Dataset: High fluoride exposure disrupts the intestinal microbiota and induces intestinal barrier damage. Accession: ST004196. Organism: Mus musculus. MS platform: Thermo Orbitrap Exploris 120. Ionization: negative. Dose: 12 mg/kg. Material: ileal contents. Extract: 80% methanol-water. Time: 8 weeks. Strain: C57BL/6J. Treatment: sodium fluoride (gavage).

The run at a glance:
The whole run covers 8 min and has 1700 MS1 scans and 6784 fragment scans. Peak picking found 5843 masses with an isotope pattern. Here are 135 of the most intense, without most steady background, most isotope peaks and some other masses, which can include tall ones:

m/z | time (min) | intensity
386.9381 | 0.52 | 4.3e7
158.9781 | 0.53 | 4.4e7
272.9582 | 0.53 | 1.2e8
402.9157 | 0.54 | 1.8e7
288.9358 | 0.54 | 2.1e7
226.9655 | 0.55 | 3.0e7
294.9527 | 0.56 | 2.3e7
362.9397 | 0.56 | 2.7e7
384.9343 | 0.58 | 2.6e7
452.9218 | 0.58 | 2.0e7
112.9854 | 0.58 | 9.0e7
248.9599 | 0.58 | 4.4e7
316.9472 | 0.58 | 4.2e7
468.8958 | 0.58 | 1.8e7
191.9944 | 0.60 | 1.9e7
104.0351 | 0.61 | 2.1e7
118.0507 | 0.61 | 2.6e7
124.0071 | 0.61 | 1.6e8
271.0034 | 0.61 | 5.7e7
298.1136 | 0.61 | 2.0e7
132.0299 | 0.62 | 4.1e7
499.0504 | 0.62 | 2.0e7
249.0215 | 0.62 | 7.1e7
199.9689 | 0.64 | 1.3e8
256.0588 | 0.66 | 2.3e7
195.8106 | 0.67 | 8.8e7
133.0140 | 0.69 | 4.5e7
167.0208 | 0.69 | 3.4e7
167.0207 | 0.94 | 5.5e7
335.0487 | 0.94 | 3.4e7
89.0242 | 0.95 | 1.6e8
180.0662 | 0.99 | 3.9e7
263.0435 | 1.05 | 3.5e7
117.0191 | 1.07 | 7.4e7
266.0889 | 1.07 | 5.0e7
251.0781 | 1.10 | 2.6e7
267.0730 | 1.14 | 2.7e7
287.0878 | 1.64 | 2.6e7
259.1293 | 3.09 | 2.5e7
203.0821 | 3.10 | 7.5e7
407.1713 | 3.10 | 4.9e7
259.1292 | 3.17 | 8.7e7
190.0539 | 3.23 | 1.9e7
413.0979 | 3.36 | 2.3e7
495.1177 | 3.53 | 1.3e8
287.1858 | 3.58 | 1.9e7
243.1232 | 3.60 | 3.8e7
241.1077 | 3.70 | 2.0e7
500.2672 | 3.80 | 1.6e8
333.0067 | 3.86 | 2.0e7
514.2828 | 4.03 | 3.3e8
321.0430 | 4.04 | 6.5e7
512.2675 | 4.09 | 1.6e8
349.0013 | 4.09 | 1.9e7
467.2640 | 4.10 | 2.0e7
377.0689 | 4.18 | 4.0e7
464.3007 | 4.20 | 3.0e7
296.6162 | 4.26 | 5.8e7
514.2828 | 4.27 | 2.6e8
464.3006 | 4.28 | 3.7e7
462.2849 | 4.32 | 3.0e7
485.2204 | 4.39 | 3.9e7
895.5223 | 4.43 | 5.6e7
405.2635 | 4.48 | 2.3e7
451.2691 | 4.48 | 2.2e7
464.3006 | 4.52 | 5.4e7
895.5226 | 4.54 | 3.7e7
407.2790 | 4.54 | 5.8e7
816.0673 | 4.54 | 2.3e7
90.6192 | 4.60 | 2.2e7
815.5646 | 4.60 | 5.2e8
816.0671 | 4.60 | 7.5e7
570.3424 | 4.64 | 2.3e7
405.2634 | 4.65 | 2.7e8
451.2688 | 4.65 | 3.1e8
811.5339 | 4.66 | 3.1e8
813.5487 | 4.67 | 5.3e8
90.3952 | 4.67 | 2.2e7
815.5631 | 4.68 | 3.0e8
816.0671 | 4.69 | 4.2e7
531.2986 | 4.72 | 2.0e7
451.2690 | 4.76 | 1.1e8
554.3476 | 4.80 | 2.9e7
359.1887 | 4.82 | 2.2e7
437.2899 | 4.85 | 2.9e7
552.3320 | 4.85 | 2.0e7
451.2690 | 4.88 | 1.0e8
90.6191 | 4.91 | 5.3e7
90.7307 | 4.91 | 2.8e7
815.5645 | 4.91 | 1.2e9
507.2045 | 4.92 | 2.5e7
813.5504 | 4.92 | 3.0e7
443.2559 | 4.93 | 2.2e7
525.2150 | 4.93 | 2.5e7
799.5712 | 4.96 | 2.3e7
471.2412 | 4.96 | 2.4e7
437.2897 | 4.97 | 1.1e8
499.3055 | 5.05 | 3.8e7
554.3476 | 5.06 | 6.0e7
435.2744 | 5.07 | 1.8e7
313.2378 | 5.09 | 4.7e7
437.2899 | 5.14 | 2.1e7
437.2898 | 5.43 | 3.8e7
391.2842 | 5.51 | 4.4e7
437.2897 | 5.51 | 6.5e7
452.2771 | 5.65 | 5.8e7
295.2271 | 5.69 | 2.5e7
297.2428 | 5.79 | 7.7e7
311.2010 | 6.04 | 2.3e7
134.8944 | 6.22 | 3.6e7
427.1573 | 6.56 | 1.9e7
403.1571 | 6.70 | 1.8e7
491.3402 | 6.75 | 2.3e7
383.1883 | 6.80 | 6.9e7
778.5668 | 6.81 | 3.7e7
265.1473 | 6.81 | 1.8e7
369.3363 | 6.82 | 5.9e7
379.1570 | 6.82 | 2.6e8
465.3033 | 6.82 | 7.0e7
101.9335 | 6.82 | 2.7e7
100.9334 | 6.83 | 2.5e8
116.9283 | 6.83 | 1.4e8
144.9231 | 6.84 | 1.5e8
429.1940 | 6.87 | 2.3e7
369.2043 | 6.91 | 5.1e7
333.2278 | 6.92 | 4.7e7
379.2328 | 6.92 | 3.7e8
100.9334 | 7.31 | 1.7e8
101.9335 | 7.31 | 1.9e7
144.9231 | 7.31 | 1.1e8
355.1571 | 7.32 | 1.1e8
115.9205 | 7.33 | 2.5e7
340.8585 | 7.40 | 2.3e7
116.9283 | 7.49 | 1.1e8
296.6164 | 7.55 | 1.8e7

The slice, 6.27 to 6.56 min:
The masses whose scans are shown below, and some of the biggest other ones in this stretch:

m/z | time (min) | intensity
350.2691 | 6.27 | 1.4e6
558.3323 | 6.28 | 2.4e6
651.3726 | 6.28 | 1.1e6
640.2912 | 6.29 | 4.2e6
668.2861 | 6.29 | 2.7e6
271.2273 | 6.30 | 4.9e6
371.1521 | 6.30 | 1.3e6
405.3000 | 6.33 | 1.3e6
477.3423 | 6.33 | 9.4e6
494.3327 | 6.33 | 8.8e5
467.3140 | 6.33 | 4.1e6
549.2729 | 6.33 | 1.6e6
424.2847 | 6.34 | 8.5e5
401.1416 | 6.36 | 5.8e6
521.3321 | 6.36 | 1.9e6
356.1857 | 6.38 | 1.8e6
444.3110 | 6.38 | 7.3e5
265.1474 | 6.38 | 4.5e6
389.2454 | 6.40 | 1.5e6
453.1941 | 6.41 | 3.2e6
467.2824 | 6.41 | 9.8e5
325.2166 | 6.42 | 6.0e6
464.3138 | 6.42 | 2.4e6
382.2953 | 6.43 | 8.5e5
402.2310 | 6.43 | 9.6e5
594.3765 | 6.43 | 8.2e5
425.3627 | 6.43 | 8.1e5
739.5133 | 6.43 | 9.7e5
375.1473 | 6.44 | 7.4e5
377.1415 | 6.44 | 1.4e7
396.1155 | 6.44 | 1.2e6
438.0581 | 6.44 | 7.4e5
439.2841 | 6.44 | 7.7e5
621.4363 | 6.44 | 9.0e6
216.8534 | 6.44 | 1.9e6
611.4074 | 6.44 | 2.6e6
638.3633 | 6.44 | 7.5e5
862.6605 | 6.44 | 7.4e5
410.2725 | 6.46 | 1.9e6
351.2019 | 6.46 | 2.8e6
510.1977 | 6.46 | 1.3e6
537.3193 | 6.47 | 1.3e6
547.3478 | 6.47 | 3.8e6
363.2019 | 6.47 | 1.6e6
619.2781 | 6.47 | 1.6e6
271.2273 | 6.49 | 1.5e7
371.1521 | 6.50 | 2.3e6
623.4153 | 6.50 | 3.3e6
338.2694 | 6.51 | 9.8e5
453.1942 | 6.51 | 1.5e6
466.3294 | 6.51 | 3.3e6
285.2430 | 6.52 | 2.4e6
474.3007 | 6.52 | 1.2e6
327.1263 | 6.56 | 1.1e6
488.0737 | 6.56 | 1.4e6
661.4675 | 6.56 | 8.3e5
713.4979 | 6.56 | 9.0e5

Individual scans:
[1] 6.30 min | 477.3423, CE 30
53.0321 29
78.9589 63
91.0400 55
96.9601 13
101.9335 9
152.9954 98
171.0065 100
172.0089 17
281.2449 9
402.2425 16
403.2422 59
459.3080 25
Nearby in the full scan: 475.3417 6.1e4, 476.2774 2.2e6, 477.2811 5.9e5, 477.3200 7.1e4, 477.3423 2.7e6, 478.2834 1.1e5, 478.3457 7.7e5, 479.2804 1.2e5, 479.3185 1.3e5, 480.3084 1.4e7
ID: Best ion formula, uncertain: C25H49O8-. This scan alone may not settle the call.

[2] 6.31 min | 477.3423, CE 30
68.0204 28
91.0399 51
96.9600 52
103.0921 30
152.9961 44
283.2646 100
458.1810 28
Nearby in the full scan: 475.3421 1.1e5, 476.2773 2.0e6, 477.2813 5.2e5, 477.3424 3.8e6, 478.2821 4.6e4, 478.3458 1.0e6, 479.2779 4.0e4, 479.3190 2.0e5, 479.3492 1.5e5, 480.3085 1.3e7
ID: C25H49O8-; most likely C24H48O6 as [M+HCOO]-. No structure assigned. Much of the strong signal is not assigned to this ion.

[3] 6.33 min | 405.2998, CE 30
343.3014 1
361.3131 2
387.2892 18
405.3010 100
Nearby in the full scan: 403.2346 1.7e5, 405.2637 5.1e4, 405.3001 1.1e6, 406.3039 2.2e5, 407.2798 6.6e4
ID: C25H41O4-; most likely C25H42O4 as [M-H]-. No structure assigned. Estimated probability 0.99.
Assigned peaks:
- m/z 387.2892 C25H39O3- loss of H2O
- m/z 405.3010 precursor

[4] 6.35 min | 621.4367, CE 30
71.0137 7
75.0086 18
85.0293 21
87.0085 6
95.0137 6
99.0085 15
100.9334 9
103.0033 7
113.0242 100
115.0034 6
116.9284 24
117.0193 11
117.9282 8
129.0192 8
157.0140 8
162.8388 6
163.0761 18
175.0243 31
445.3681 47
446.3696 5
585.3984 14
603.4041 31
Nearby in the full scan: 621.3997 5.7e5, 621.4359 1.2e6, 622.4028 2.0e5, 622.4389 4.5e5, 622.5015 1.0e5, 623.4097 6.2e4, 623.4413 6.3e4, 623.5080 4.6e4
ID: Best ion formula, uncertain: C36H61O8-. Estimated probability 0.63.
Assigned peaks:
- m/z 71.0137 C3H3O2-
- m/z 75.0086 C2H3O3-
- m/z 85.0293 C4H5O2-
- m/z 87.0085 C3H3O3-
- m/z 95.0137 C5H3O2-
- m/z 99.0085 C4H3O3-
- m/z 103.0033 C3H3O4-
- m/z 113.0242 C5H5O3-
- m/z 115.0034 C4H3O4-
- m/z 117.0193 C4H5O4-
- m/z 129.0192 C5H5O4-
- m/z 157.0140 C6H5O5-
- m/z 163.0761 C10H11O2-
- m/z 175.0243 C6H7O6-
- m/z 445.3681 C29H49O3-

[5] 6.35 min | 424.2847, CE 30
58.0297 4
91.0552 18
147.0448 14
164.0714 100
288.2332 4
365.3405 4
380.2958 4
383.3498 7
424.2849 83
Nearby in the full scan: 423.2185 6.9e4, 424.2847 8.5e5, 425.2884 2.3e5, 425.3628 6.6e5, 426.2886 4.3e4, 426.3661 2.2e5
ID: Tentatively the lipid FA 18:3 amide of phenylalanine (C27H39NO3, [M-H]-). Estimated probability 0.59.
Assigned peaks:
- m/z 91.0552 C7H7-
- m/z 147.0448 C9H7O2-
- m/z 164.0714 C9H10NO2-
- m/z 380.2958 C26H38NO- loss of CO2
- m/z 424.2849 precursor

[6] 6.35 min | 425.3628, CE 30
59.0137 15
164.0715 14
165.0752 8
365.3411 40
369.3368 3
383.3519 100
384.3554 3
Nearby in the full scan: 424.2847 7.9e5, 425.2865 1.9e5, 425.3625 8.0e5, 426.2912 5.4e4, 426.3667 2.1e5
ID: Composition C26H49O4-; not identified further. Estimated probability 1.00. Class: Fatty Acyls.
Assigned peaks:
- m/z 59.0137 C2H3O2-
- m/z 365.3411 C24H45O2- loss of C2H4O2
- m/z 383.3519 C24H47O3- loss of C2H2O

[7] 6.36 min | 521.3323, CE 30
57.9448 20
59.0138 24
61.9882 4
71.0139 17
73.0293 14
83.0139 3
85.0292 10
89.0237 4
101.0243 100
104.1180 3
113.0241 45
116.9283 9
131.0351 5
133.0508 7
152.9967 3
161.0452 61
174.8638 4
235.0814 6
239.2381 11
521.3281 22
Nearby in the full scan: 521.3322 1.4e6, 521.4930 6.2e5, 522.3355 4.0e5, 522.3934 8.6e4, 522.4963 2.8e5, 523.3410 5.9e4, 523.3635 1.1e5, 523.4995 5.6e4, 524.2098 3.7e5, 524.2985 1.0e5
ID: Best ion formula, uncertain: C26H49O10-. Estimated probability 0.67.
Assigned peaks:
- m/z 59.0138 C2H3O2-
- m/z 71.0139 C3H3O2-
- m/z 73.0293 C3H5O2-
- m/z 85.0292 C4H5O2-
- m/z 89.0237 C3H5O3-
- m/z 101.0243 C4H5O3-
- m/z 113.0241 C5H5O3-
- m/z 131.0351 C5H7O4-
- m/z 133.0508 C5H9O4-
- m/z 161.0452 C6H9O5-
- m/z 235.0814 C9H15O7-
- m/z 239.2381 C16H31O-
- m/z 521.3281 precursor

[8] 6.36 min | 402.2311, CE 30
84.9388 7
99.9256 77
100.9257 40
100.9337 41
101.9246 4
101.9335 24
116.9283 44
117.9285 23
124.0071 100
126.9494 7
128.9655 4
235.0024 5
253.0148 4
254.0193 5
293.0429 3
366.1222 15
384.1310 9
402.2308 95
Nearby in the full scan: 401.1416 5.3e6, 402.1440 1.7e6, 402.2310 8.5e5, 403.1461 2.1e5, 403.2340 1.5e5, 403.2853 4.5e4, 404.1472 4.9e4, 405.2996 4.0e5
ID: Best ion formula, uncertain: C20H36NO5S-. This scan alone may not settle the call. Much of the strong signal is not assigned to this ion. The spectrum may be mixed.

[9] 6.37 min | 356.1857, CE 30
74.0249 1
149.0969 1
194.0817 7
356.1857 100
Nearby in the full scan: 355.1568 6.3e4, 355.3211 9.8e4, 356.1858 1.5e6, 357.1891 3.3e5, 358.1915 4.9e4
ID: Best ion formula, uncertain: C21H26NO4-. Estimated probability 0.65.
Assigned peaks:
- m/z 74.0249 C2H4NO2-
- m/z 149.0969 C10H13O-
- m/z 194.0817 C10H12NO3-
- m/z 356.1857 precursor

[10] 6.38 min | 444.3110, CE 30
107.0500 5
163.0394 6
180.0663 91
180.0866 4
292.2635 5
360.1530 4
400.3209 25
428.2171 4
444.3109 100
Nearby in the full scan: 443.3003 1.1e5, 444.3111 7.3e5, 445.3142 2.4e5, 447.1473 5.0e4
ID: Tentatively the lipid FA 18:1 amide of tyrosine (C27H43NO4, [M-H]-). Estimated probability 0.63.
Assigned peaks:
- m/z 107.0500 C7H7O-
- m/z 163.0394 C9H7O3-
- m/z 180.0663 C9H10NO3-
- m/z 292.2635 C19H34NO-
- m/z 400.3209 C26H42NO2- loss of CO2
- m/z 444.3109 precursor

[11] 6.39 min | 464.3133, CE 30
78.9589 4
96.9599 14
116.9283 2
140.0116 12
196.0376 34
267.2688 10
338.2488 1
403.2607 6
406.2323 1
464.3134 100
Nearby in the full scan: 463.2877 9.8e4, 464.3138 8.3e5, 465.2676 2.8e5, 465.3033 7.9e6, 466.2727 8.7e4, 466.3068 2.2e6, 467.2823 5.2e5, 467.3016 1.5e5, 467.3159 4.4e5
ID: Composition C23H47NO6P-; not identified further. Estimated probability 1.00. Class: Glycerophospholipids.
Assigned peaks:
- m/z 78.9589 O3P-
- m/z 140.0116 C2H7NO4P-
- m/z 196.0376 C5H11NO5P-
- m/z 267.2688 C18H35O-
- m/z 403.2607 C21H40O5P- loss of C2H7NO
- m/z 464.3134 precursor

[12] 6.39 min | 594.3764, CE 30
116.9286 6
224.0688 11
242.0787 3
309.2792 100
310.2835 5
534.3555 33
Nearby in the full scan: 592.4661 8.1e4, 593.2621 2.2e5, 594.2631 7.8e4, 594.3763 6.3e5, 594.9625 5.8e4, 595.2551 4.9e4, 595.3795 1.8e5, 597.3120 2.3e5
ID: Level 3: LPC 20:1 | C28H56NO7P | [M+HCOO]-.
Assigned peaks:
- m/z 224.0688 C7H15NO5P-
- m/z 309.2792 C20H37O2-
- m/z 534.3555 C27H53NO7P- loss of C2H4O2

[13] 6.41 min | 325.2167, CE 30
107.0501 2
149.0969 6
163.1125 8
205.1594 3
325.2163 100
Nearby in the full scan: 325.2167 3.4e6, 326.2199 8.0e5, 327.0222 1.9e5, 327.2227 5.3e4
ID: C22H29O2-; most likely C22H30O2 as [M-H]-. No structure assigned. Estimated probability 1.00. Class: Benzene and substituted derivatives.
Assigned peaks:
- m/z 107.0501 C7H7O-
- m/z 149.0969 C10H13O-
- m/z 163.1125 C11H15O-
- m/z 205.1594 C14H21O-
- m/z 325.2163 precursor
Structure candidates for C22H30O2 [M-H]-, most likely first:
- Cc1cc(Cc2cc(C)cc(C(C)(C)C)c2O)c(O)c(C(C)C)c1: 0.15
- 2,4-ditert-butyl-6-[(2-hydroxy-5-methylphenyl)methyl]phenol, Cc1ccc(O)c(Cc2cc(C(C)(C)C)cc(C(C)(C)C)c2O)c1: 0.06
- 2,6-ditert-butyl-4-[(2-hydroxy-5-methylphenyl)methyl]phenol, Cc1ccc(O)c(Cc2cc(C(C)(C)C)c(O)c(C(C)(C)C)c2)c1: 0.03
- something else: 0.76

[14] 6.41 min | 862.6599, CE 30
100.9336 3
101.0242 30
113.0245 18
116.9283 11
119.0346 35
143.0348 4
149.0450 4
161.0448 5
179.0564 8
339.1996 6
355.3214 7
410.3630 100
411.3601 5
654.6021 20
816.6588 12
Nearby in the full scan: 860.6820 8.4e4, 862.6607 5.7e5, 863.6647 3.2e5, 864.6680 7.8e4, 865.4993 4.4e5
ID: [M+HCOO]- of HexCer 40:0;O4, C46H91NO10. Estimated probability 0.98.
Assigned peaks:
- m/z 101.0242 C4H5O3-
- m/z 113.0245 C5H5O3-
- m/z 119.0346 C4H7O4-
- m/z 149.0450 C5H9O5-
- m/z 161.0448 C6H9O5-
- m/z 179.0564 C6H11O6-
- m/z 355.3214 C22H43O3-
- m/z 410.3630 C25H48NO3-
- m/z 654.6021 C40H80NO5-

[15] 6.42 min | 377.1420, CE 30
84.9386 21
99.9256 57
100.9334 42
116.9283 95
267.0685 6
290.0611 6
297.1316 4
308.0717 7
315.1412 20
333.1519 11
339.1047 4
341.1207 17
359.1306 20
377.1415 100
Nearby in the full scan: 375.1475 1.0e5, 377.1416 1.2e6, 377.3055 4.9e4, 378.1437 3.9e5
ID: Mass differences fit H2O to 359.1306, 2 H2O to 341.1207, CO2 to 333.1519.

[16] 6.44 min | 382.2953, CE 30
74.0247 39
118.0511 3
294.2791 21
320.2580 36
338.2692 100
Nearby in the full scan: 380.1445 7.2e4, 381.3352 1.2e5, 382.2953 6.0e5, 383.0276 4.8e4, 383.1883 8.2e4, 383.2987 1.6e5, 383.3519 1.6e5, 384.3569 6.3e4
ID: Probably FA 18:1 amide of threonine, C22H41NO4, as [M-H]-. Estimated probability 0.79.
Assigned peaks:
- m/z 74.0247 C2H4NO2-
- m/z 294.2791 C19H36NO- loss of C3H4O3
- m/z 320.2580 C20H34NO2- loss of C2H6O2
- m/z 338.2692 C20H36NO3- loss of C2H4O

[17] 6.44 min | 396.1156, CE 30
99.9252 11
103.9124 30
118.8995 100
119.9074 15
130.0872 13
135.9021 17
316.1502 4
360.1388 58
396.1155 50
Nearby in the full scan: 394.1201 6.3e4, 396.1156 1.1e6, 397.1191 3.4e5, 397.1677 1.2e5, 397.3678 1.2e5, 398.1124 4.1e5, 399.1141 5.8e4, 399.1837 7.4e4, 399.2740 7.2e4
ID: Mass differences fit HCl to 360.1388.

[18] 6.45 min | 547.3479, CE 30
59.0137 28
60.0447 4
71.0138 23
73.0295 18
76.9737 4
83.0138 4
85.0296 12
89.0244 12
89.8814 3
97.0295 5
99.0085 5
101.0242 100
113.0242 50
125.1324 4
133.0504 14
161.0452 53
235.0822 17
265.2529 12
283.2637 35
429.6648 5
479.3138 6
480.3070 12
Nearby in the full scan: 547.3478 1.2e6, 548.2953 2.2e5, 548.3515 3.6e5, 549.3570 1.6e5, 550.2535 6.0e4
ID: Composition C28H51O10-; not identified further. Estimated probability 0.98.
Assigned peaks:
- m/z 59.0137 C2H3O2-
- m/z 71.0138 C3H3O2-
- m/z 73.0295 C3H5O2-
- m/z 83.0138 C4H3O2-
- m/z 85.0296 C4H5O2-
- m/z 89.0244 C3H5O3-
- m/z 97.0295 C5H5O2-
- m/z 99.0085 C4H3O3-
- m/z 101.0242 C4H5O3-
- m/z 113.0242 C5H5O3-
- m/z 133.0504 C5H9O4-
- m/z 161.0452 C6H9O5-
- m/z 235.0822 C9H15O7-
- m/z 265.2529 C18H33O-
- m/z 283.2637 C18H35O2-
- m/z 480.3070 C27H44O7-•

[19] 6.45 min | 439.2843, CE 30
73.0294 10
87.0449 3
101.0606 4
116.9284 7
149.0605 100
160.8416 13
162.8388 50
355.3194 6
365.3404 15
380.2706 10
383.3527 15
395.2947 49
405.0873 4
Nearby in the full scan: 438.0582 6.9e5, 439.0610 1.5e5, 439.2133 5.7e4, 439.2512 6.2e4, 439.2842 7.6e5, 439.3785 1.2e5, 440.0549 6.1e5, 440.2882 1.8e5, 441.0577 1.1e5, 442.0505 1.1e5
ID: C28H39O4-; most likely C28H40O4 as [M-H]-. No structure assigned. Estimated probability 0.96. Class: Prenol lipids.
Assigned peaks:
- m/z 73.0294 C3H5O2-
- m/z 101.0606 C5H9O2-
- m/z 149.0605 C9H9O2-
- m/z 395.2947 C27H39O2- loss of CO2
Structure candidates for C28H40O4 [M-H]-, most likely first:
- 13'-carboxy-gamma-tocotrienol, CC(=CCCC(C)=CCCC1(C)CCc2cc(O)c(C)c(C)c2O1)CCC=C(C)C(=O)O: 0.12
- CC(=CCCC(C)=CCCC1(C)CCc2c(C)c(O)cc(C)c2O1)CCC=C(C)C(=O)O: 0.09
- something else: 0.79

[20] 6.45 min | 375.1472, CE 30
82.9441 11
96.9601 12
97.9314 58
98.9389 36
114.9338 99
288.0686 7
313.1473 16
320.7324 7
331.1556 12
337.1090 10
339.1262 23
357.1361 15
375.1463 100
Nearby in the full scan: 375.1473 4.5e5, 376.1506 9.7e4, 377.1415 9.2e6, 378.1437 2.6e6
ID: Mass differences fit H2O to 357.1361, 2 H2O to 339.1262.

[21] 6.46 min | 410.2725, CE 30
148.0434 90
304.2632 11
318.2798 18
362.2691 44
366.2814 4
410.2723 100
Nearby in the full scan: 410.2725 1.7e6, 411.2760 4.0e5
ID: Probably FA 18:2 amide of methionine, C23H41NO3S, as [M-H]-. Estimated probability 0.72.
Assigned peaks:
- m/z 148.0434 C5H10NO2S-
- m/z 304.2632 C20H34NO-
- m/z 318.2798 C21H36NO- loss of C2H4O2S
- m/z 362.2691 C22H36NO3- loss of CH4S
- m/z 410.2723 precursor

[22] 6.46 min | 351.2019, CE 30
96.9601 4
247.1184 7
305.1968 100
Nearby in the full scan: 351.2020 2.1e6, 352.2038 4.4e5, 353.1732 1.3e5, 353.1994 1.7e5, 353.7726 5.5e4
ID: Composition C16H31O8-; not identified further. This scan alone may not settle the call. Estimated probability 0.93.
Assigned peaks:
- m/z 247.1184 C11H19O6-
- m/z 305.1968 C15H29O6- loss of CH2O2

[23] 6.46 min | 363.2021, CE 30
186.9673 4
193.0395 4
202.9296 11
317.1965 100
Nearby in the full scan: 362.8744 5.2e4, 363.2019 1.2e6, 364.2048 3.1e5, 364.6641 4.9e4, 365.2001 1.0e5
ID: Best ion formula, uncertain: C17H31O8-. Estimated probability 0.62.
Assigned peaks:
- m/z 317.1965 C16H29O6- loss of CH2O2

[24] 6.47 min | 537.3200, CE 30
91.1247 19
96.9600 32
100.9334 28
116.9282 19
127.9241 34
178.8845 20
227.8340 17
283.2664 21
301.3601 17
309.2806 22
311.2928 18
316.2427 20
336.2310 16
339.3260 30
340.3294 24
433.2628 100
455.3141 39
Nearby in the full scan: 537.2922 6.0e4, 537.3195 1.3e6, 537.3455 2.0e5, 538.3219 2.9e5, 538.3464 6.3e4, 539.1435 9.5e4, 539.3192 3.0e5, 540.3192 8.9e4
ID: Best ion formula, uncertain: C31H44F3O4-. Another ion of the same compound would help confirm this.

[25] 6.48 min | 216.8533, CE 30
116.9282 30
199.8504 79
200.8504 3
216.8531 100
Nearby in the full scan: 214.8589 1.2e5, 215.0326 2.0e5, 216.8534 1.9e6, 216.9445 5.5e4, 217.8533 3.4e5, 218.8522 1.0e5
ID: Likely inorganic or metal-containing ion. Estimated probability 0.80.

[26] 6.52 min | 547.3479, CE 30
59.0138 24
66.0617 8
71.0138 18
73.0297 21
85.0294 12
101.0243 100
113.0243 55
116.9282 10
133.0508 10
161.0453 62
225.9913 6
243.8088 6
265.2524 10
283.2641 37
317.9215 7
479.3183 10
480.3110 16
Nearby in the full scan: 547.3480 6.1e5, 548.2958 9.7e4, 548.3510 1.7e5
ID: Composition C28H51O10-; not identified further. Estimated probability 0.98.
Assigned peaks:
- m/z 59.0138 C2H3O2-
- m/z 71.0138 C3H3O2-
- m/z 73.0297 C3H5O2-
- m/z 85.0294 C4H5O2-
- m/z 101.0243 C4H5O3-
- m/z 113.0243 C5H5O3-
- m/z 133.0508 C5H9O4-
- m/z 161.0453 C6H9O5-
- m/z 265.2524 C18H33O-
- m/z 283.2641 C18H35O2-

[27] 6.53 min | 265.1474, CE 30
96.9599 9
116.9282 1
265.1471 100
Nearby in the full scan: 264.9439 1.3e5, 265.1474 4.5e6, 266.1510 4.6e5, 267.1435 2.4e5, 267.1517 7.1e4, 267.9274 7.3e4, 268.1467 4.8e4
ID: Dodecyl sulfate, CCCCCCCCCCCCOS(=O)(=O)O or a close isomer (C12H26O4S, [M-H]-). Estimated probability 0.91. Class: Organic sulfuric acids and derivatives.
Assigned peaks:
- m/z 96.9599 HO4S-
- m/z 265.1471 precursor

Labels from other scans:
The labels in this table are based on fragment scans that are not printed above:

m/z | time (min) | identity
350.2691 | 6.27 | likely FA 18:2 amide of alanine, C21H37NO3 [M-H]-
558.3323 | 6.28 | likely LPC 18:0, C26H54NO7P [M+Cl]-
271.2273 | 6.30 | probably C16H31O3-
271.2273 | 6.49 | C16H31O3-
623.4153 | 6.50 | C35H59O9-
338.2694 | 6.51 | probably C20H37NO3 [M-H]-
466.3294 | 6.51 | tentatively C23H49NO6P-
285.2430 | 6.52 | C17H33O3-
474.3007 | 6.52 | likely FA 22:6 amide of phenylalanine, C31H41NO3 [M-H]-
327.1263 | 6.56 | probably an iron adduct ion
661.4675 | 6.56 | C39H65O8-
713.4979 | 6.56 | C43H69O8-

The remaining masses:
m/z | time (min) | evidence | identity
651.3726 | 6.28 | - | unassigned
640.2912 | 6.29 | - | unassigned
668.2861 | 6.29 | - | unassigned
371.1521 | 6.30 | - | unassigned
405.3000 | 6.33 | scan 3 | probably C25H42O4 [M-H]-
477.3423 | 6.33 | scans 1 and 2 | probably C24H48O6 [M+HCOO]- (the spectrum may be mixed)
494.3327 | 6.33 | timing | probably [M+NO3]- of the molecule that gives 477.3423 (C24H48O6)
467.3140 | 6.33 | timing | probably [M+Cl]- of the molecule that gives 477.3423 (C24H48O6)
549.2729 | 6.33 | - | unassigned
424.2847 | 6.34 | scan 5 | tentatively FA 18:3 amide of phenylalanine, C27H39NO3 [M-H]-
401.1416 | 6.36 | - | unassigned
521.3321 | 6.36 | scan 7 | tentatively C26H49O10-
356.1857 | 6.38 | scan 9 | tentatively C21H26NO4-
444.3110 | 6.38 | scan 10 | tentatively FA 18:1 amide of tyrosine, C27H43NO4 [M-H]-
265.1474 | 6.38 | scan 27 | Dodecyl sulfate or an isomer, C12H26O4S [M-H]-, usually a lab contaminant
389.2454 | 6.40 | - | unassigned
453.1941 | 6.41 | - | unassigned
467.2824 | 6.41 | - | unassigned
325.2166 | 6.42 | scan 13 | probably C22H30O2 [M-H]-
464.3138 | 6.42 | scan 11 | C23H47NO6P-
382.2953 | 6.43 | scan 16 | likely FA 18:1 amide of threonine, C22H41NO4 [M-H]-
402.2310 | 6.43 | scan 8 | tentatively C20H36NO5S- (the spectrum may be mixed)
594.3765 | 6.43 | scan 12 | LPC 20:1, C28H56NO7P [M+HCOO]-
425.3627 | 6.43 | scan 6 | C26H49O4-
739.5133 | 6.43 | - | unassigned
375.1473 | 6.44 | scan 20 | unassigned
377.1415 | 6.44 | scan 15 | unassigned
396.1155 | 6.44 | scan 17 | unassigned
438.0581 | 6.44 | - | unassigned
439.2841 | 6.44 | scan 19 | probably C28H40O4 [M-H]-
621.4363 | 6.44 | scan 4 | tentatively C36H61O8-
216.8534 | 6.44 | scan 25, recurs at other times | probably an inorganic or metal-containing ion (perhaps background, or a peak's tail)
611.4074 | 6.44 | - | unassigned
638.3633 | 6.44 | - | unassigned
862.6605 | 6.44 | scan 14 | HexCer 40:0;O4, C46H91NO10 [M+HCOO]-
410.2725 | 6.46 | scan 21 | likely FA 18:2 amide of methionine, C23H41NO3S [M-H]-
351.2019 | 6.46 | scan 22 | probably C16H31O8-
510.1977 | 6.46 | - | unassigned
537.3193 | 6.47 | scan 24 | tentatively C31H44F3O4-
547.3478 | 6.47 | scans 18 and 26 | C28H51O10-
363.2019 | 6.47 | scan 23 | tentatively C17H31O8-
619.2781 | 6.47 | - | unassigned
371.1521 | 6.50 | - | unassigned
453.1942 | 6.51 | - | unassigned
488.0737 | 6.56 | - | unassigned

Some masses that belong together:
- At 6.33 min, 3 masses probably come from one molecule, C24H48O6: 477.3423 [M+HCOO]-, 467.3140 [M+Cl]- and 494.3327 [M+NO3]-.